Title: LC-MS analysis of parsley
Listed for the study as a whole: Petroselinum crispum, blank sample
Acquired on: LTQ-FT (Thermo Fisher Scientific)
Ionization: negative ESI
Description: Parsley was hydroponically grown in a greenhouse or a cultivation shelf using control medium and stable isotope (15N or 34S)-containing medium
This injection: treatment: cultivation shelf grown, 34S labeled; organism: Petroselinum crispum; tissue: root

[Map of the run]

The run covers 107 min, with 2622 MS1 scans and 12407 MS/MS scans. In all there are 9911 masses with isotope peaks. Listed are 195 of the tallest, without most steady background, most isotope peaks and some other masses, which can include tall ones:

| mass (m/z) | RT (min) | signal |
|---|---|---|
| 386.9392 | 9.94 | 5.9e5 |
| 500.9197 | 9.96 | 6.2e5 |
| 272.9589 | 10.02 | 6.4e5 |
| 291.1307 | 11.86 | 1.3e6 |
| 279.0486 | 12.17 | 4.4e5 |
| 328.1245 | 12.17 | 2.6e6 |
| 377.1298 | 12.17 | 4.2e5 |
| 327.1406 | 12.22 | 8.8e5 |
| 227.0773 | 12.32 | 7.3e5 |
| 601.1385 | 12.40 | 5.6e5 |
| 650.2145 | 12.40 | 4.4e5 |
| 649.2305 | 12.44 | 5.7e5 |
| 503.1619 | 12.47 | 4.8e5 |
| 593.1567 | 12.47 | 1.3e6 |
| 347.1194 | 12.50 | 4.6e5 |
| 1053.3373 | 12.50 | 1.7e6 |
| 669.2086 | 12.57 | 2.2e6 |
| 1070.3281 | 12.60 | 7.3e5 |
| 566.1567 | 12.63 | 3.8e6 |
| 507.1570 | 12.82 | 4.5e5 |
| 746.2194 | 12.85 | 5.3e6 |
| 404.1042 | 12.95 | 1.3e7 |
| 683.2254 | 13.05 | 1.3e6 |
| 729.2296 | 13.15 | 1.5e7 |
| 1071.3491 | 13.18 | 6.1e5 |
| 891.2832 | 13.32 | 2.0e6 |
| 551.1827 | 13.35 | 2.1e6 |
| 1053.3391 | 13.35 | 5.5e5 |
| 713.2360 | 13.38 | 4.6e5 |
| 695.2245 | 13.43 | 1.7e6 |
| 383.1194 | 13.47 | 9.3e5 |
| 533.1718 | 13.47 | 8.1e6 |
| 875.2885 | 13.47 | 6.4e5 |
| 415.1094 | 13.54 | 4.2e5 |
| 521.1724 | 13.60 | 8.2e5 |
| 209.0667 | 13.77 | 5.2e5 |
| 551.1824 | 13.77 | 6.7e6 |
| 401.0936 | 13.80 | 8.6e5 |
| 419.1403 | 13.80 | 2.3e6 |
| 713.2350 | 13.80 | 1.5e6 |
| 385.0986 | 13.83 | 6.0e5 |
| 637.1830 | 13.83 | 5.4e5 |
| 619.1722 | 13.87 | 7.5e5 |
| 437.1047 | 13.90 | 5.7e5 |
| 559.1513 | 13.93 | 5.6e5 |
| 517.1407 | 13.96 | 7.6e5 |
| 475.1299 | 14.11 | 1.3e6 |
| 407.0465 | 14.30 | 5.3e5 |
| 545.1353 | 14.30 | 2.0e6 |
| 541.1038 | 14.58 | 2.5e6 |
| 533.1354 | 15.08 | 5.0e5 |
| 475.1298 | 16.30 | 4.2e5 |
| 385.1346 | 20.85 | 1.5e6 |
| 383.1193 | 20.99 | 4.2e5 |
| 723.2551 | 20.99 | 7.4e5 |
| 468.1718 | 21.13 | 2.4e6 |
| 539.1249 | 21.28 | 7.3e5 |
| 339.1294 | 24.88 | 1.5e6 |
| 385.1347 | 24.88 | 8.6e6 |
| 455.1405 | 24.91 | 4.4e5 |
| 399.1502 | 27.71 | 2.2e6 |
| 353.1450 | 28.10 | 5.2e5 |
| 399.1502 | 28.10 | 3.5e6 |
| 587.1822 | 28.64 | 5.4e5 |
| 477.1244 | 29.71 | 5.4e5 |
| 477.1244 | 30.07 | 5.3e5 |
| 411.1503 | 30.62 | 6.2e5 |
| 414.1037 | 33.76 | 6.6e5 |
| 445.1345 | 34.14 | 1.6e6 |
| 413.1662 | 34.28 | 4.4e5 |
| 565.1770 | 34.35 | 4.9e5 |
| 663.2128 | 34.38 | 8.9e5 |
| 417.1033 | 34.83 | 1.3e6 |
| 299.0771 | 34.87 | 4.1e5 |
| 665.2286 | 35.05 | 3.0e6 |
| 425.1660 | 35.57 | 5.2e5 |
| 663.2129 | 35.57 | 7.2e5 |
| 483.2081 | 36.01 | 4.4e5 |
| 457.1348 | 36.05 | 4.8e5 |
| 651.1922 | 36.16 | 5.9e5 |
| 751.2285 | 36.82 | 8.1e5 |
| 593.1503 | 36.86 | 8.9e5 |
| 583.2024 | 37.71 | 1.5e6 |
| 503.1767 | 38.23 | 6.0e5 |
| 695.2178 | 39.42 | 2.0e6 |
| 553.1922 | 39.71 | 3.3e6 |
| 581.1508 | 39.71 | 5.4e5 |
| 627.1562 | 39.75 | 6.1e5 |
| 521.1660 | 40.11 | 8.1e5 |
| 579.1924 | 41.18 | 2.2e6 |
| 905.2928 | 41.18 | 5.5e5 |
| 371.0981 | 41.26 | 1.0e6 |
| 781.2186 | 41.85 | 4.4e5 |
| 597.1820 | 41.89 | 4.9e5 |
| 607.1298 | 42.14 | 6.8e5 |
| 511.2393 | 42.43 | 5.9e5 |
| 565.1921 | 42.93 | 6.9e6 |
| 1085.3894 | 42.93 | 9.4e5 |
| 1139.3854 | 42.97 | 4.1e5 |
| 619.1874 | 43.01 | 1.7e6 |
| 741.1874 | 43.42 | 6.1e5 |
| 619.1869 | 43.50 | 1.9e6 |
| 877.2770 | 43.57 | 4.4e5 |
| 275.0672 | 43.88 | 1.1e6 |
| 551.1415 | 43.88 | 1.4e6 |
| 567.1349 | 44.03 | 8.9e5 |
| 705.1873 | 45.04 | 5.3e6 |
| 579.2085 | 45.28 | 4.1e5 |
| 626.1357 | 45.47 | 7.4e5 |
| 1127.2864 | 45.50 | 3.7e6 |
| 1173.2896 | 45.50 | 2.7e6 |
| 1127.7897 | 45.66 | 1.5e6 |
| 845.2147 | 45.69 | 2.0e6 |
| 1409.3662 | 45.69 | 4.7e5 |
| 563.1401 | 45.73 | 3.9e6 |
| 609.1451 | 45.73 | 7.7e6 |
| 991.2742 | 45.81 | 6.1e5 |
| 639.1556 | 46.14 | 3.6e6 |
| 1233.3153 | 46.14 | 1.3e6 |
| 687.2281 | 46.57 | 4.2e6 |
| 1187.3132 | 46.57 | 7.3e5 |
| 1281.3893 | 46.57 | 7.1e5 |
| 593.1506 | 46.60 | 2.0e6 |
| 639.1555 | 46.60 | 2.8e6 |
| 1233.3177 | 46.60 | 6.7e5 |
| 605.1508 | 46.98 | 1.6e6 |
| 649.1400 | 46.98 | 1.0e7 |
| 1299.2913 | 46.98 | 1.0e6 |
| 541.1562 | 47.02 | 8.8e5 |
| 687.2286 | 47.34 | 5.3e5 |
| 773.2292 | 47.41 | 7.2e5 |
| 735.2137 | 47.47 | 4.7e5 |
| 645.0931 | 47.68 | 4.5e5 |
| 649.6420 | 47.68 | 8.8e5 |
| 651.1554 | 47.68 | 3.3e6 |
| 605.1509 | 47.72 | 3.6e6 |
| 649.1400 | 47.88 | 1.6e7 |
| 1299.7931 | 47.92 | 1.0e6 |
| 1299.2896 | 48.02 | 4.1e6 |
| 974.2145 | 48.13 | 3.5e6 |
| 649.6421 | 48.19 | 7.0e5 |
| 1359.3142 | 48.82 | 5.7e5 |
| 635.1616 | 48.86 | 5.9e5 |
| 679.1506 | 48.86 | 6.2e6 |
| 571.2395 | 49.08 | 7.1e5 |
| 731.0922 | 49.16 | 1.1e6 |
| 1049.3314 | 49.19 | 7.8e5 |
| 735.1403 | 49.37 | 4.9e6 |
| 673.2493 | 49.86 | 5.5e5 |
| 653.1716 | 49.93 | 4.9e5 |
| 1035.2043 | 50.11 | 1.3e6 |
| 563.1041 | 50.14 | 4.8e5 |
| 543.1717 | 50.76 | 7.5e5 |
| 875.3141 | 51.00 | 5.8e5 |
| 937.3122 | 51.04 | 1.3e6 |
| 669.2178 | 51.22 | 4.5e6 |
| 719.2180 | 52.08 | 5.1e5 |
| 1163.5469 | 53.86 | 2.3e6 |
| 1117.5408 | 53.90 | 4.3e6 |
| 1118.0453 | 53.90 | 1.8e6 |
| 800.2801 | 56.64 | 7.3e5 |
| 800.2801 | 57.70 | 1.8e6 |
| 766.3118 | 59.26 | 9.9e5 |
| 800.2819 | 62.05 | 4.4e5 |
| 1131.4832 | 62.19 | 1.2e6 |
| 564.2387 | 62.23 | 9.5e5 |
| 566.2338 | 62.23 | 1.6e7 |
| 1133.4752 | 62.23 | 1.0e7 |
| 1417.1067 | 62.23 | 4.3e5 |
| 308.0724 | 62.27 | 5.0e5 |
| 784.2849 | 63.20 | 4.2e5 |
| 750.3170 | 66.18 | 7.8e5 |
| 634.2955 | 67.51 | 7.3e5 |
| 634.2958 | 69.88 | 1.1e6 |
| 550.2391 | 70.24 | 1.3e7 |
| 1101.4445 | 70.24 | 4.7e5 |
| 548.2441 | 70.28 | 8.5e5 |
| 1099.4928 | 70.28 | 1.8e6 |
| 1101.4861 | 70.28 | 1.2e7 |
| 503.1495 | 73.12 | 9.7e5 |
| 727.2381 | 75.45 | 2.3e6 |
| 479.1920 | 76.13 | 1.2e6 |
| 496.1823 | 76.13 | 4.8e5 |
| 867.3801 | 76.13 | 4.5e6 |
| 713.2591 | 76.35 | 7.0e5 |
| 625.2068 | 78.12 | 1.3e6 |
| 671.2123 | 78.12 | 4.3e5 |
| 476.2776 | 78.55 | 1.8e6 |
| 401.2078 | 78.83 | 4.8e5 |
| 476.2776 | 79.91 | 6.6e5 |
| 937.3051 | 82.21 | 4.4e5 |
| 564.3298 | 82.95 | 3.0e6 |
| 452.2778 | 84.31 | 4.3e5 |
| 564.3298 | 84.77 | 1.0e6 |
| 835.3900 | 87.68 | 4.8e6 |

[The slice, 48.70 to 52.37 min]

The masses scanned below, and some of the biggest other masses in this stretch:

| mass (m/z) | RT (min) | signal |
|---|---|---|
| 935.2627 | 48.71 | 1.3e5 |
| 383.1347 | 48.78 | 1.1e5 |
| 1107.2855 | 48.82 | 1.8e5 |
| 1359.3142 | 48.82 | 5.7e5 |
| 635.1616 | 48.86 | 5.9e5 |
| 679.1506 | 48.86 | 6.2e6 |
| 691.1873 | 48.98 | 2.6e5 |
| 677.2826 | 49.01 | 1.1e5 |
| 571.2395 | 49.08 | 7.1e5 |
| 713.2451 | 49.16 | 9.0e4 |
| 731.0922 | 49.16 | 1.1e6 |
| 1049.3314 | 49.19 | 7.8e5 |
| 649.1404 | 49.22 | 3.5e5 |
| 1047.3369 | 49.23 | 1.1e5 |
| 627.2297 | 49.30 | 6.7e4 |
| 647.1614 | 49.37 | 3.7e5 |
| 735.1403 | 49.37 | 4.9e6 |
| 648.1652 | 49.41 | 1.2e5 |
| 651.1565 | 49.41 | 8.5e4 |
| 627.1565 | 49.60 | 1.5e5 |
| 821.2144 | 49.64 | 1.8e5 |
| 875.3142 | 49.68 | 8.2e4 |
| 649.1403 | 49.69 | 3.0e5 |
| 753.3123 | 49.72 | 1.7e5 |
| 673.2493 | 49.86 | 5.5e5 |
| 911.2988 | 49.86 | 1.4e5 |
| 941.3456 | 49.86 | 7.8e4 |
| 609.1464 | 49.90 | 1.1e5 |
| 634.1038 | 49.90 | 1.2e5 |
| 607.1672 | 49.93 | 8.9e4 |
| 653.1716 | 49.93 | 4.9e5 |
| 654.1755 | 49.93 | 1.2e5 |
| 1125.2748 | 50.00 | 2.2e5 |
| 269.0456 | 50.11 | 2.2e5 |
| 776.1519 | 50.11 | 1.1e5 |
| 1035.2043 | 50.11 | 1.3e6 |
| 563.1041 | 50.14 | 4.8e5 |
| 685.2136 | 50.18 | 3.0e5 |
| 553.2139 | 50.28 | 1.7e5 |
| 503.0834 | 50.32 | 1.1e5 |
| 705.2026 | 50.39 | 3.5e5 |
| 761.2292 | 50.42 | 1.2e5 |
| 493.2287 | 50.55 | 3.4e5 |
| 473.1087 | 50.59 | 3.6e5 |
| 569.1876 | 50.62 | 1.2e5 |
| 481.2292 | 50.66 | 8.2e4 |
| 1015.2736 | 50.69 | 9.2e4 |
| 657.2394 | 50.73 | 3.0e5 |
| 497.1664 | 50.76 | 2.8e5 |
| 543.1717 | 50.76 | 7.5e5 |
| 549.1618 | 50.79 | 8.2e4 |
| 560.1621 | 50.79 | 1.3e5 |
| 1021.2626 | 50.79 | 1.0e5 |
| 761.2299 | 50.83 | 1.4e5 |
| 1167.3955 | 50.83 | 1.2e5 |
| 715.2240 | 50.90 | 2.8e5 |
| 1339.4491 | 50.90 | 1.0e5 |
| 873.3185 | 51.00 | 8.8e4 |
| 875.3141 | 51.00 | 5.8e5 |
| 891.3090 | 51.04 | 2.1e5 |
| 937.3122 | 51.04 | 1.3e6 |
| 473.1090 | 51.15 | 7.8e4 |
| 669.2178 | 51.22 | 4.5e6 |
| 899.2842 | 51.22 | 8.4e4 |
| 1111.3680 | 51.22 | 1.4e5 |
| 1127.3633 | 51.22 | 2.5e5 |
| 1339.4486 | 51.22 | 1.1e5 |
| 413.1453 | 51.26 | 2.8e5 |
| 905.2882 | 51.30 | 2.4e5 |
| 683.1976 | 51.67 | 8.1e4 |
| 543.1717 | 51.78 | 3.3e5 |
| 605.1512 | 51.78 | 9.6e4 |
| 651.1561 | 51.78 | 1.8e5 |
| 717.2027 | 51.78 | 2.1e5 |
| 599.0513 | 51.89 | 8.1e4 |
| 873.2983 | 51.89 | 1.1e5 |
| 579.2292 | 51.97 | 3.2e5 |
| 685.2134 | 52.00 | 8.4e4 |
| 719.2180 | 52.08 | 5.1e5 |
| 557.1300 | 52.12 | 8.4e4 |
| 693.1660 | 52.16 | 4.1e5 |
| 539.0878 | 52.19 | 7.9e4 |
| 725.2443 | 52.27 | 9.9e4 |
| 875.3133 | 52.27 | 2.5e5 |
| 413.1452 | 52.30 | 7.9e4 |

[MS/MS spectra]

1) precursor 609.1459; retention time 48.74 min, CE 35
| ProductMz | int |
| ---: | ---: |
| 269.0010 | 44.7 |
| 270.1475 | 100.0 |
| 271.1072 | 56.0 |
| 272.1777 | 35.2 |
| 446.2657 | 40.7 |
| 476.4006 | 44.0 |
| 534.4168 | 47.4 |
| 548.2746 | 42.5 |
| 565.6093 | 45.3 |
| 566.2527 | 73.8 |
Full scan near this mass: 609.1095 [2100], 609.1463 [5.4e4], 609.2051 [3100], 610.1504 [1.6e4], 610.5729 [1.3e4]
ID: The ion is C27H29O16-. Some main peaks are unassigned, so the spectrum may be mixed.

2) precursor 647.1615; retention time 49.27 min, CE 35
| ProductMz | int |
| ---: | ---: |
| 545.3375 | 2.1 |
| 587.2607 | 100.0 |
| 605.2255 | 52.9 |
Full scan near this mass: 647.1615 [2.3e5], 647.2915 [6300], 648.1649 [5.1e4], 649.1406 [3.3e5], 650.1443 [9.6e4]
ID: The ion is C30H31O16-. A better scan would help confirm this. Some main peaks are unassigned, so the spectrum may be mixed.

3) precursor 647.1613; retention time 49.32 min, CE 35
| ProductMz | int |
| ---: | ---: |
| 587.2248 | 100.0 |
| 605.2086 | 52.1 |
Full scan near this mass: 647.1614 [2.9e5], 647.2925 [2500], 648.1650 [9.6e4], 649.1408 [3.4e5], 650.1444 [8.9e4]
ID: The ion is C30H31O16-. A better scan would help confirm this. Some main peaks are unassigned, so the spectrum may be mixed.

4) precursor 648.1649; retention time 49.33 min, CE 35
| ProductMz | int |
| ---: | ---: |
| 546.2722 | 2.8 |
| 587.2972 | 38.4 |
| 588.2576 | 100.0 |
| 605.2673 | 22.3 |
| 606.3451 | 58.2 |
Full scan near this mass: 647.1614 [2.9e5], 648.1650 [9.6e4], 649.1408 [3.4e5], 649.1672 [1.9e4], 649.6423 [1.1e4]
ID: The ion is C30H31O16-. The selected precursor is its M+1 isotope peak.

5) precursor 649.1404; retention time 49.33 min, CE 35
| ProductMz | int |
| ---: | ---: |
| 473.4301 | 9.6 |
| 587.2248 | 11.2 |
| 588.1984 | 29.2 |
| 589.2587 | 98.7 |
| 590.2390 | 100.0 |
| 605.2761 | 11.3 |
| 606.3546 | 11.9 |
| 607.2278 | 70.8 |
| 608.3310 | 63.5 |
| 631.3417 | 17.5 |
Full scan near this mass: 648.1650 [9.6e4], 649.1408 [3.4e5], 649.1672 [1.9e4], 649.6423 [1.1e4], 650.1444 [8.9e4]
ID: Tentative composition C29H29O17-. A better scan would help confirm this. Some main peaks are unassigned, so the spectrum may be mixed.

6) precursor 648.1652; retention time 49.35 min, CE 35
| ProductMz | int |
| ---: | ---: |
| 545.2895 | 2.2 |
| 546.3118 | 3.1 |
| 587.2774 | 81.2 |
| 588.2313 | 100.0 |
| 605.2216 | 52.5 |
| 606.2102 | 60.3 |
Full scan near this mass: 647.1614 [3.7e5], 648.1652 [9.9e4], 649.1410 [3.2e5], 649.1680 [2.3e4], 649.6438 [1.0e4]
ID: The ion is C30H31O16-. The selected precursor is its M+1 isotope peak.

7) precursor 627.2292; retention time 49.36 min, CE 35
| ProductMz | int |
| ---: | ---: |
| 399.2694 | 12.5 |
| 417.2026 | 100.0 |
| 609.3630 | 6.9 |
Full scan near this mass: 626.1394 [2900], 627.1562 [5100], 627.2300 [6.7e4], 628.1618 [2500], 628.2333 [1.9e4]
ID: Tentative composition C29H39O15-. A better scan would help confirm this. Some main peaks are unassigned, so the spectrum may be mixed.

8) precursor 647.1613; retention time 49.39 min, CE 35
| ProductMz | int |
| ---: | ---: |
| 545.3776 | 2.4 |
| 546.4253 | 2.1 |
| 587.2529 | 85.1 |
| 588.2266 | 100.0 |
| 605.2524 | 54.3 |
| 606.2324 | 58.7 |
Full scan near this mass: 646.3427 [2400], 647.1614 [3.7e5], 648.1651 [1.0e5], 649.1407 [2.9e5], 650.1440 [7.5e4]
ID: The ion is C30H31O16-. A better scan would help confirm this. Some main peaks are unassigned, so the spectrum may be mixed.

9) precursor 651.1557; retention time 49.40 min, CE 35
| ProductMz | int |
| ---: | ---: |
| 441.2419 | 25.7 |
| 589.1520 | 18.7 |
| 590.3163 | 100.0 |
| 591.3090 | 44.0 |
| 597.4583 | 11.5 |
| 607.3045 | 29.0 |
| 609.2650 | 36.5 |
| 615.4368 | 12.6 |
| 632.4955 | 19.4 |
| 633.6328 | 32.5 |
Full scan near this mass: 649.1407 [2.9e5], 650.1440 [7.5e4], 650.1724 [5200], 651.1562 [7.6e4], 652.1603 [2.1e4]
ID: Tentative composition C29H31O17-. Some main peaks are unassigned, so the spectrum may be mixed.

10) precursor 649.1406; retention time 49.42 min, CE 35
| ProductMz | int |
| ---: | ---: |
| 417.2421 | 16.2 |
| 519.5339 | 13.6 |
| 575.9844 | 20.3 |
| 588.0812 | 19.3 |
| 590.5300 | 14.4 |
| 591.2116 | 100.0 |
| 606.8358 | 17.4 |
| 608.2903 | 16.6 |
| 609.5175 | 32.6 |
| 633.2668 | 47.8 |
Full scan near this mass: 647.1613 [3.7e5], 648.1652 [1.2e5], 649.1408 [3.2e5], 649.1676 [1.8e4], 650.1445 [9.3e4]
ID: Tentative composition C29H29O17-. A better scan would help confirm this. Some main peaks are unassigned, so the spectrum may be mixed.

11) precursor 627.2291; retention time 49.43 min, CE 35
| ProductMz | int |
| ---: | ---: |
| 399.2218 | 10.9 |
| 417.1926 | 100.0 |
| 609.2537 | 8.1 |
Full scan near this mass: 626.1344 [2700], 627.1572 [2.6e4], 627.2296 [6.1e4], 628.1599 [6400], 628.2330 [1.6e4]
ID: Tentative composition C29H39O15-. Confidence 0.72.
Assigned peaks: 417.1926 C23H29O7-

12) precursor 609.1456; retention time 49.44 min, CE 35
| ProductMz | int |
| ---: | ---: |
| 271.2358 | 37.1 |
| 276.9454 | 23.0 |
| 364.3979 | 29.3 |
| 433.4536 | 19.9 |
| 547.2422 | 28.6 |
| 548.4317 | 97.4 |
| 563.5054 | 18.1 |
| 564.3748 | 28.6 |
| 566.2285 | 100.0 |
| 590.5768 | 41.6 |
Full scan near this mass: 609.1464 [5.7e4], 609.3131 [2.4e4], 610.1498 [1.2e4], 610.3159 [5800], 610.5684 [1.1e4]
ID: Tentative composition C27H29O16-. Some main peaks are unassigned, so the spectrum may be mixed.

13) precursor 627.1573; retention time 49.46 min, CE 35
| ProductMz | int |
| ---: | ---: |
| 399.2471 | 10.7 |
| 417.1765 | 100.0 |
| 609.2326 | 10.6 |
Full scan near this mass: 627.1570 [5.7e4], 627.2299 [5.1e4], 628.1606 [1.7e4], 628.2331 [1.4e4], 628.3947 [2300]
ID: Tentative composition C27H31O17-. Another ion of the same compound would help confirm this. The spectrum may be mixed.

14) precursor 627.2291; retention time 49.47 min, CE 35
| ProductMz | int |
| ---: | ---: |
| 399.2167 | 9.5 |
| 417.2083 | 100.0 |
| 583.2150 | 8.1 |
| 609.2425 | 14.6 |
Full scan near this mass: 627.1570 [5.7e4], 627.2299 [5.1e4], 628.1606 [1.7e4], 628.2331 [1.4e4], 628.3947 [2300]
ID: Tentative composition C29H39O15-. A better scan would help confirm this. Confidence 0.70. The spectrum may be mixed.
Assigned peaks: 399.2167 C24H31O5-; 417.2083 C27H29O4-

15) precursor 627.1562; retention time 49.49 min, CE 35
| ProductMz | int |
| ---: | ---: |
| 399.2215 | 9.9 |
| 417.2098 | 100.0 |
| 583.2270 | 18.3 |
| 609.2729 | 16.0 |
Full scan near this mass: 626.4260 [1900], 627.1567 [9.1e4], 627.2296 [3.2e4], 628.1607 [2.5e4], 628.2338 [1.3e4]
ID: Tentative composition C27H31O17-. Another ion of the same compound would help confirm this. Some main peaks are unassigned, so the spectrum may be mixed.

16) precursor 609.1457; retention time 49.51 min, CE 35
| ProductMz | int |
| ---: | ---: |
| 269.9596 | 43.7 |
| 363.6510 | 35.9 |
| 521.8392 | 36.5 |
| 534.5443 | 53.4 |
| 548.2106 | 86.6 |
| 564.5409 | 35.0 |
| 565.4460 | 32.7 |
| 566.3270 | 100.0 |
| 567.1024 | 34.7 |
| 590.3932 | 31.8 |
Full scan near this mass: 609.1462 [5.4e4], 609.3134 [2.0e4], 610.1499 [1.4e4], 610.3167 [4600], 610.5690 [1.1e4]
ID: Tentative composition C27H29O16-. Some main peaks are unassigned, so the spectrum may be mixed.

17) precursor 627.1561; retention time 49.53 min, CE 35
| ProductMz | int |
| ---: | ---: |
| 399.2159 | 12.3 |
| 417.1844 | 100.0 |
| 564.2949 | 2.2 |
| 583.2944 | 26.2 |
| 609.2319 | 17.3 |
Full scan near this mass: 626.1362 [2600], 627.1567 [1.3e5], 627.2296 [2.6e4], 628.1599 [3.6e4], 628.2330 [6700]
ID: Tentative composition C27H31O17-. Another ion of the same compound would help confirm this. Some main peaks are unassigned, so the spectrum may be mixed.

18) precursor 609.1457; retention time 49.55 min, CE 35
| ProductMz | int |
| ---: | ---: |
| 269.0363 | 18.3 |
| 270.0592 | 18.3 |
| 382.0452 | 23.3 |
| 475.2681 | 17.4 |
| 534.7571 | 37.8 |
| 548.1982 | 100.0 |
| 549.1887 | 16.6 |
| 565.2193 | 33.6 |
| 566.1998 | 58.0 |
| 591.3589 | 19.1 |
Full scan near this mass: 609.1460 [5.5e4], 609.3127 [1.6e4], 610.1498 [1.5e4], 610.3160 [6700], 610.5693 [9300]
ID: The ion is C27H29O16-. Some main peaks are unassigned, so the spectrum may be mixed.

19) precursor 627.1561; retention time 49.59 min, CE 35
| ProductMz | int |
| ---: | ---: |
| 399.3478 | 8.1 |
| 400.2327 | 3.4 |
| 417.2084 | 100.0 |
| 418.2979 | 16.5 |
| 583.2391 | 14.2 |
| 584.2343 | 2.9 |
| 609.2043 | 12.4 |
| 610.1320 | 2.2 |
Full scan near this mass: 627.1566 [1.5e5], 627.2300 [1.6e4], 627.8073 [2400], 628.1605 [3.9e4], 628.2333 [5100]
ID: Tentative composition C27H31O17-. Another ion of the same compound would help confirm this. Some main peaks are unassigned, so the spectrum may be mixed.

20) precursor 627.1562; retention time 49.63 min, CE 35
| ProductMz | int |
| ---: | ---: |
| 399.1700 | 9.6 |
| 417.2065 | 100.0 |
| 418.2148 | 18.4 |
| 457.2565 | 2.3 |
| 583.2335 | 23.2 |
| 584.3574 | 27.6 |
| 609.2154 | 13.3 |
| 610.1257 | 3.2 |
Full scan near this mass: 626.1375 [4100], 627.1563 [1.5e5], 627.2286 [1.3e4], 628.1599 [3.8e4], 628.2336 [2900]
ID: Tentative composition C27H31O17-. Another ion of the same compound would help confirm this. Some main peaks are unassigned, so the spectrum may be mixed.

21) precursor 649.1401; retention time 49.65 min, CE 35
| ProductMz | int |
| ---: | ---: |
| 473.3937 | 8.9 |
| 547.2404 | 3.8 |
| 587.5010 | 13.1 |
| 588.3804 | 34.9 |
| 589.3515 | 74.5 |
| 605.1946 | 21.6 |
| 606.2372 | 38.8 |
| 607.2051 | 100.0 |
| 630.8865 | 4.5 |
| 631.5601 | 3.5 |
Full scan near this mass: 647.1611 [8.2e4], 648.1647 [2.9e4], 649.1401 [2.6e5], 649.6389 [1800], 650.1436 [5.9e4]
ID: Tentative composition C29H29O17-. A better scan would help confirm this. Some main peaks are unassigned, so the spectrum may be mixed.

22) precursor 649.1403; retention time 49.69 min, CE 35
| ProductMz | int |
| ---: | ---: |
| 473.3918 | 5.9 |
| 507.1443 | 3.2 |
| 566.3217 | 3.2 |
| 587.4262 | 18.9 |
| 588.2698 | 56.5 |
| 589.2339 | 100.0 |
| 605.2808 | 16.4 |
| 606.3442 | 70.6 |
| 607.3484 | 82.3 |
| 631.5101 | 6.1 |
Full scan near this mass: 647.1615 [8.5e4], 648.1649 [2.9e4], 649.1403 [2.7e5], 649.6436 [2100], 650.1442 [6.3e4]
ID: Tentative composition C29H29O17-. A better scan would help confirm this. Some main peaks are unassigned, so the spectrum may be mixed.

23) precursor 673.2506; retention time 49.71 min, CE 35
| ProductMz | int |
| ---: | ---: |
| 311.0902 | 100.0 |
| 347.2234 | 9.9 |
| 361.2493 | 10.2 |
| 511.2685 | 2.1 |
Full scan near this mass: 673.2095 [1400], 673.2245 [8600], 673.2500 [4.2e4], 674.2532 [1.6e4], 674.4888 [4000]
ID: The ion is C34H41O14-. A better scan would help confirm this.

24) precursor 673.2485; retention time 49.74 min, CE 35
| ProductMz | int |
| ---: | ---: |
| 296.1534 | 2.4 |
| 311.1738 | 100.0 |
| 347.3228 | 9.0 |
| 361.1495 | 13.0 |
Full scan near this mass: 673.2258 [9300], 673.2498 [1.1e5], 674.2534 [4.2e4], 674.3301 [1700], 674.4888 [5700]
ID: The ion is C34H41O14-. A better scan would help confirm this.

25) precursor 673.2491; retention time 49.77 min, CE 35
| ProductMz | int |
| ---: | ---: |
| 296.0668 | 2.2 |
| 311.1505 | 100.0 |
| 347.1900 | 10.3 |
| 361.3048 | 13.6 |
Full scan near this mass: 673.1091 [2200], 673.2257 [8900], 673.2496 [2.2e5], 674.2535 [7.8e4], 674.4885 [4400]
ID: C34H41O14-; most likely C34H42O14 as [M-H]-. No structure assigned. Confidence 0.75. Class: Lignan glycosides. A better scan would help confirm this.
Assigned peaks: 311.1505 C16H23O6-
Possible structures for C34H42O14 [M-H]- (probability): COc1cc(CC(CO)C(CO)Cc2ccc(OC3OC(COC(=O)c4ccc(O)c(OC)c4)C(O)C(O)C3O)c(OC)c2)ccc1O, p=23%; not listed, p=77%

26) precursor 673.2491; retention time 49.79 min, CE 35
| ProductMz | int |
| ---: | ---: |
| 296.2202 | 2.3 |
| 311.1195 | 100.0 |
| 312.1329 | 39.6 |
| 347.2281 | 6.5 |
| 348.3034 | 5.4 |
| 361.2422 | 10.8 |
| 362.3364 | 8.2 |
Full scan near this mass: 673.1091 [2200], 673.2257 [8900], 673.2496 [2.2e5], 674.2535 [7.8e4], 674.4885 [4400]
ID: The ion is C34H41O14-. A better scan would help confirm this. Some main peaks are unassigned, so the spectrum may be mixed.

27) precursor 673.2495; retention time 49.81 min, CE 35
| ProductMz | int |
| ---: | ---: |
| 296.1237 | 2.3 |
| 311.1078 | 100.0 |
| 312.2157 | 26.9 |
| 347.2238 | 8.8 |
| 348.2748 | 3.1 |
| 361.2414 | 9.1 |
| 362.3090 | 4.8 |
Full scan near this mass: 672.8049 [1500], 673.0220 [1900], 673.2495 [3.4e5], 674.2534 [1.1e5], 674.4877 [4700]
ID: C34H41O14-; most likely C34H42O14 as [M-H]-. No structure assigned. Confidence 0.75. Class: Lignan glycosides. A better scan would help confirm this.
Assigned peaks: 311.1078 C22H15O2-; 347.2238 C21H31O4-
Possible structures for C34H42O14 [M-H]- (probability): COc1cc(CC(CO)C(CO)Cc2ccc(OC3OC(COC(=O)c4ccc(O)c(OC)c4)C(O)C(O)C3O)c(OC)c2)ccc1O, p=23%; not listed, p=77%

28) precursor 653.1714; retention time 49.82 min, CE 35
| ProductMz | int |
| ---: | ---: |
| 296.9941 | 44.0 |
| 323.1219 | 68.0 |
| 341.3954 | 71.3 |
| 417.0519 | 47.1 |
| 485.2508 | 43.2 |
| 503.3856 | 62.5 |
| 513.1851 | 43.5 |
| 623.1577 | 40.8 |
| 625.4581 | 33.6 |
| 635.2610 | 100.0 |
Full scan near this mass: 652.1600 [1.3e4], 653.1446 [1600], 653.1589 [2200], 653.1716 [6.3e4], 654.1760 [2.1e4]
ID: Tentative composition C29H33O17-. Some main peaks are unassigned, so the spectrum may be mixed.

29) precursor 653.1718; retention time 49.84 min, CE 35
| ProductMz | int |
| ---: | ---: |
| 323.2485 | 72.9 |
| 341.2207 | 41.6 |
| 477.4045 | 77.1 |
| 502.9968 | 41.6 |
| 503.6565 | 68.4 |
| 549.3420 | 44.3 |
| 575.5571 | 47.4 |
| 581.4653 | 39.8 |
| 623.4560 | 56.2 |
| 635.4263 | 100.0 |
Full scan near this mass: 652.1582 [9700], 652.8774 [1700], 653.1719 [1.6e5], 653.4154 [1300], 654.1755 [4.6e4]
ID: Tentative composition C29H33O17-. Some main peaks are unassigned, so the spectrum may be mixed.

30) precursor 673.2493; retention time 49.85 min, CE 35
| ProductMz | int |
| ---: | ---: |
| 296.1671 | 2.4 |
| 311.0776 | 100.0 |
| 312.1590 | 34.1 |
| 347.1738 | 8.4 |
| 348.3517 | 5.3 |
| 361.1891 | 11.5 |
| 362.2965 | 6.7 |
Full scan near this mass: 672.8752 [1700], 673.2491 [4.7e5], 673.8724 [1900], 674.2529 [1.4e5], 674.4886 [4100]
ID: C34H41O14-; most likely C34H42O14 as [M-H]-. No structure assigned. A better scan would help confirm this. Confidence 0.74.
Assigned peaks: 311.0776 C14H15O8-; 312.1590 C16H24O6-•
Possible structures for C34H42O14 [M-H]- (probability): COc1cc(CC(CO)C(CO)Cc2ccc(OC3OC(COC(=O)c4ccc(O)c(OC)c4)C(O)C(O)C3O)c(OC)c2)ccc1O, p=21%; not listed, p=79%

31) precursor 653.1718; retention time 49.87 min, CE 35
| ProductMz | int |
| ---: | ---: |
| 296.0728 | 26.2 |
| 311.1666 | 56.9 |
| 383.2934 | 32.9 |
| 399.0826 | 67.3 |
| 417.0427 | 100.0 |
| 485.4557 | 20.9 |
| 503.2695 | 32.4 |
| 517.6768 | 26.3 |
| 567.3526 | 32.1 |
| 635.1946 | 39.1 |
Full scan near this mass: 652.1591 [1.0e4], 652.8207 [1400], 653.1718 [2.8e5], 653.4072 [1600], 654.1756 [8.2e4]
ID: Tentative composition C29H33O17-. A better scan would help confirm this. Some main peaks are unassigned, so the spectrum may be mixed.

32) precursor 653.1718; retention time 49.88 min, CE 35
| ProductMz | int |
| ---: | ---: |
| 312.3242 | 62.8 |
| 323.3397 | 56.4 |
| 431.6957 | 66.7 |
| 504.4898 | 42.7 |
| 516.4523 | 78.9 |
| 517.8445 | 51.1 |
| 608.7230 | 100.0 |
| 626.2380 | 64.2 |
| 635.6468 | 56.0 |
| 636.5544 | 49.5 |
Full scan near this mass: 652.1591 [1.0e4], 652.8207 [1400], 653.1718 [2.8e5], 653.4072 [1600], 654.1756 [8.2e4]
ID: Tentative composition C29H33O17-. Some main peaks are unassigned, so the spectrum may be mixed.

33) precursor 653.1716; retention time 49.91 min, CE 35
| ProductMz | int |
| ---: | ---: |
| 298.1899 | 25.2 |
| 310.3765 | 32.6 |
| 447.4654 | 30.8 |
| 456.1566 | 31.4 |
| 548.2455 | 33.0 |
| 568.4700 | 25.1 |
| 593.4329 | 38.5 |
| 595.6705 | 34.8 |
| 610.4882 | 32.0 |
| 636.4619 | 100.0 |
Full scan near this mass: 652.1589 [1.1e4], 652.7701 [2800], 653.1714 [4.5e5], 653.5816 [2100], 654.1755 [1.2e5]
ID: Tentative composition C29H33O17-. Some main peaks are unassigned, so the spectrum may be mixed.

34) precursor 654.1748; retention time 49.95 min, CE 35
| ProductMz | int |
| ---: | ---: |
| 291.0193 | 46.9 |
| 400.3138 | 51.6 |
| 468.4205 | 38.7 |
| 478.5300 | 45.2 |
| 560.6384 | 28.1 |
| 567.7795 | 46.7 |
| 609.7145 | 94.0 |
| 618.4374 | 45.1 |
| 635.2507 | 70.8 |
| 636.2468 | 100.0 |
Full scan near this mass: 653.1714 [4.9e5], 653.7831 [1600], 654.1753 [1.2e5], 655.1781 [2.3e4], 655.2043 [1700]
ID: Tentative composition C29H33O17-. The selected precursor is its M+1 isotope peak.

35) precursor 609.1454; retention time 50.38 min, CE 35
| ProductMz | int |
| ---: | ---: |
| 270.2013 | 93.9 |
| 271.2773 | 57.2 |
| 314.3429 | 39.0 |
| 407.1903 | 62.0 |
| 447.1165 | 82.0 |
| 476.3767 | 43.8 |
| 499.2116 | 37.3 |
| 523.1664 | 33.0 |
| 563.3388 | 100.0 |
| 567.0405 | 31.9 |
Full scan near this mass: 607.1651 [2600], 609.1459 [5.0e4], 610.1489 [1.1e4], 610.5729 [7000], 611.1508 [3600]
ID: Tentative composition C27H29O16-. Some main peaks are unassigned, so the spectrum may be mixed.

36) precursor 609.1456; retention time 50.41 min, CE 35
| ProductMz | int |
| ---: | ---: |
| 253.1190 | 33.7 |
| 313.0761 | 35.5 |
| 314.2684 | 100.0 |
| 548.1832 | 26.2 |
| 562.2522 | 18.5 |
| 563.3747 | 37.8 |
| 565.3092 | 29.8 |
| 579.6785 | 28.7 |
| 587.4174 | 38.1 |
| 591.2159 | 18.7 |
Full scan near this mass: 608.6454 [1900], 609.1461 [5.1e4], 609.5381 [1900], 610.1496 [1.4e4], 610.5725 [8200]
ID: Tentative composition C27H29O16-. Some main peaks are unassigned, so the spectrum may be mixed.

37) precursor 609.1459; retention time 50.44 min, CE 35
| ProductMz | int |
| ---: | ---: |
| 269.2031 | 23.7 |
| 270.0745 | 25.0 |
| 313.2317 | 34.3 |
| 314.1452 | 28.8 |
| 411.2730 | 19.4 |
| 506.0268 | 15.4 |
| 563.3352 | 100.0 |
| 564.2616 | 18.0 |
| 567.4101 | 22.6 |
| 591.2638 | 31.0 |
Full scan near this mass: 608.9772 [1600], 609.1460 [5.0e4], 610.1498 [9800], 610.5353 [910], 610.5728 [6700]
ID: Tentative composition C27H29O16-. A better scan would help confirm this. Some main peaks are unassigned, so the spectrum may be mixed.

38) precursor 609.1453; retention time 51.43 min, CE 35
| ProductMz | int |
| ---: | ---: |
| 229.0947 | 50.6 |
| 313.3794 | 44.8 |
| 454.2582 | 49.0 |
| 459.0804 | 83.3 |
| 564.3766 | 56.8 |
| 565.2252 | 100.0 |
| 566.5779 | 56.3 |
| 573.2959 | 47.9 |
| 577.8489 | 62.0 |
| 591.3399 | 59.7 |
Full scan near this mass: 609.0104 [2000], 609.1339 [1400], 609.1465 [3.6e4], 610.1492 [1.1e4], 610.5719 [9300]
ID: Tentative composition C27H29O16-. Some main peaks are unassigned, so the spectrum may be mixed.

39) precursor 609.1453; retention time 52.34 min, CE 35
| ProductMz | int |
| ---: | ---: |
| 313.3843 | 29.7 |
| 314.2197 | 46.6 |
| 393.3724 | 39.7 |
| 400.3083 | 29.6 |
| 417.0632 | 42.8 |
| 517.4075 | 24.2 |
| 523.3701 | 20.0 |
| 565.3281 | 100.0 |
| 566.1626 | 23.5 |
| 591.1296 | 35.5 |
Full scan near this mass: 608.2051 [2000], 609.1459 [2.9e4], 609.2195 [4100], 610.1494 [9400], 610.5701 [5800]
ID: Tentative composition C27H29O16-. Some main peaks are unassigned, so the spectrum may be mixed.

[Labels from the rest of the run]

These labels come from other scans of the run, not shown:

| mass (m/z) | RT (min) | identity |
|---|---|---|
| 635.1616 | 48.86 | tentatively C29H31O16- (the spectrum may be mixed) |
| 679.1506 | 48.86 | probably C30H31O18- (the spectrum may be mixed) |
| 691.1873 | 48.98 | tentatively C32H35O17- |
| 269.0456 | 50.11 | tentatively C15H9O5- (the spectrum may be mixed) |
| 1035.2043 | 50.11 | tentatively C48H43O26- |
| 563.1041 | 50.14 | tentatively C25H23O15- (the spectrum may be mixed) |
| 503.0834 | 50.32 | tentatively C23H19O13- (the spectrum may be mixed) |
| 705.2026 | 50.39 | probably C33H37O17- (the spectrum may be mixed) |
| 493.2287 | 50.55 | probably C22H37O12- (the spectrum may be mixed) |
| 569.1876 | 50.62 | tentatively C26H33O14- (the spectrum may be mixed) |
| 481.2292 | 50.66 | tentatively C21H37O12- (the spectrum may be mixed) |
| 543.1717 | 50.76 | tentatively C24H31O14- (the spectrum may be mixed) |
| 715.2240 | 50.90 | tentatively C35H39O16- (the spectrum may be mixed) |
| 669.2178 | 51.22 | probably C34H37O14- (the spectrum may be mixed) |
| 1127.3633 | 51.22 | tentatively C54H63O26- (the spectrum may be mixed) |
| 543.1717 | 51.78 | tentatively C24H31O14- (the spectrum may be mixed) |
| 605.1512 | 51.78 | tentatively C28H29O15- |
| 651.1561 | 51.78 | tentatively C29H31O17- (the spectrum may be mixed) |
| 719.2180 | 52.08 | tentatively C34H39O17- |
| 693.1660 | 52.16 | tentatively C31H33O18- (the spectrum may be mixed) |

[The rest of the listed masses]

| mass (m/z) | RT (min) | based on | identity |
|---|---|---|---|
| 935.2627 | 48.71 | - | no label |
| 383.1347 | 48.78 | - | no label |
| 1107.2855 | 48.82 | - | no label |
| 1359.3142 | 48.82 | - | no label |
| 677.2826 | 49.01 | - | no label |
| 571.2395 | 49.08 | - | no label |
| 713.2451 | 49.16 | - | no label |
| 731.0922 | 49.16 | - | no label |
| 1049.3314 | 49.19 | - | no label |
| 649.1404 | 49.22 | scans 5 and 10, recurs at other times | tentatively C29H29O17- (the spectrum may be mixed) (perhaps background, or a peak's tail) |
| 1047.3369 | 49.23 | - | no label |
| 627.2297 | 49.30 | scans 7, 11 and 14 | tentatively C29H39O15- (the spectrum may be mixed) |
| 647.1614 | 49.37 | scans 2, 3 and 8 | probably C30H31O16- (the spectrum may be mixed) |
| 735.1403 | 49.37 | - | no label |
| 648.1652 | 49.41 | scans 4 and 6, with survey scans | probably an isotope peak of 647.1614 |
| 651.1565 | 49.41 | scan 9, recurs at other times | tentatively C29H31O17- (the spectrum may be mixed) (perhaps background, or a peak's tail) |
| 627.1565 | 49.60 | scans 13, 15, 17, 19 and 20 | tentatively C27H31O17- (the spectrum may be mixed) |
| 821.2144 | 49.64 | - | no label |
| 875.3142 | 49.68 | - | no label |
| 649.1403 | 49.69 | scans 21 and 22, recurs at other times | tentatively C29H29O17- (the spectrum may be mixed) (perhaps background, or a peak's tail) |
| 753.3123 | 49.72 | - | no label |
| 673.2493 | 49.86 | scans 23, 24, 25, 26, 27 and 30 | probably C34H42O14 [M-H]- |
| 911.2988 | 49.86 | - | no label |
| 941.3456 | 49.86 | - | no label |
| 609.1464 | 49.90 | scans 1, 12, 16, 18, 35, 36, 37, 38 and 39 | probably C27H29O16- (the spectrum may be mixed) |
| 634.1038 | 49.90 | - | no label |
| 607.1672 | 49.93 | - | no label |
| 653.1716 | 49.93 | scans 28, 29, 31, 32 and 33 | tentatively C29H33O17- (the spectrum may be mixed) |
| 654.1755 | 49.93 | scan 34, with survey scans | probably an isotope peak of 653.1716 |
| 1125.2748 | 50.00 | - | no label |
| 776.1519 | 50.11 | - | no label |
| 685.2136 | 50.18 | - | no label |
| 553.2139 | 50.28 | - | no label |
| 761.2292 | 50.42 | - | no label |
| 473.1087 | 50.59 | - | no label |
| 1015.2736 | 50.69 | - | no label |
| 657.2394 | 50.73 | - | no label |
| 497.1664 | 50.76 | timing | probably [M-H]- of the molecule that gives 543.1717 (tentatively C23H30O12) |
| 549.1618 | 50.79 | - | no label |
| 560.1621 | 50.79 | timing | probably [M+NO3]- of the molecule that gives 543.1717 (tentatively C23H30O12) |
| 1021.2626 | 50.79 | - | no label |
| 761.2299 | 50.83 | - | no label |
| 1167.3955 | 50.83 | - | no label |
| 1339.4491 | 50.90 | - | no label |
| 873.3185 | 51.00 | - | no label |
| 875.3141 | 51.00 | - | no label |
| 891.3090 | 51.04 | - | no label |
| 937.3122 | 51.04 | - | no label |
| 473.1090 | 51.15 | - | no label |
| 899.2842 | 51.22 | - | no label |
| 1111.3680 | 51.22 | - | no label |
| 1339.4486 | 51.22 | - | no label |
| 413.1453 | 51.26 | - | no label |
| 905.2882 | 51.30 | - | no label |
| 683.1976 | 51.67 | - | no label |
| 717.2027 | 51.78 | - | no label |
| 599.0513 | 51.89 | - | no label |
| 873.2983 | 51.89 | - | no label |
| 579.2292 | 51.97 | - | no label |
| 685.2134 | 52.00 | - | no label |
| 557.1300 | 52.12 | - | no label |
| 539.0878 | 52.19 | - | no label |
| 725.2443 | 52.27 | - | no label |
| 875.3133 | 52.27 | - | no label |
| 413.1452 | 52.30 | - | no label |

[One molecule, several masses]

- At 50.76 min, 3 masses probably come from one molecule, C23H30O12: 543.1717 [M+HCOO]-, 497.1664 [M-H]- and 560.1621 [M+NO3]-.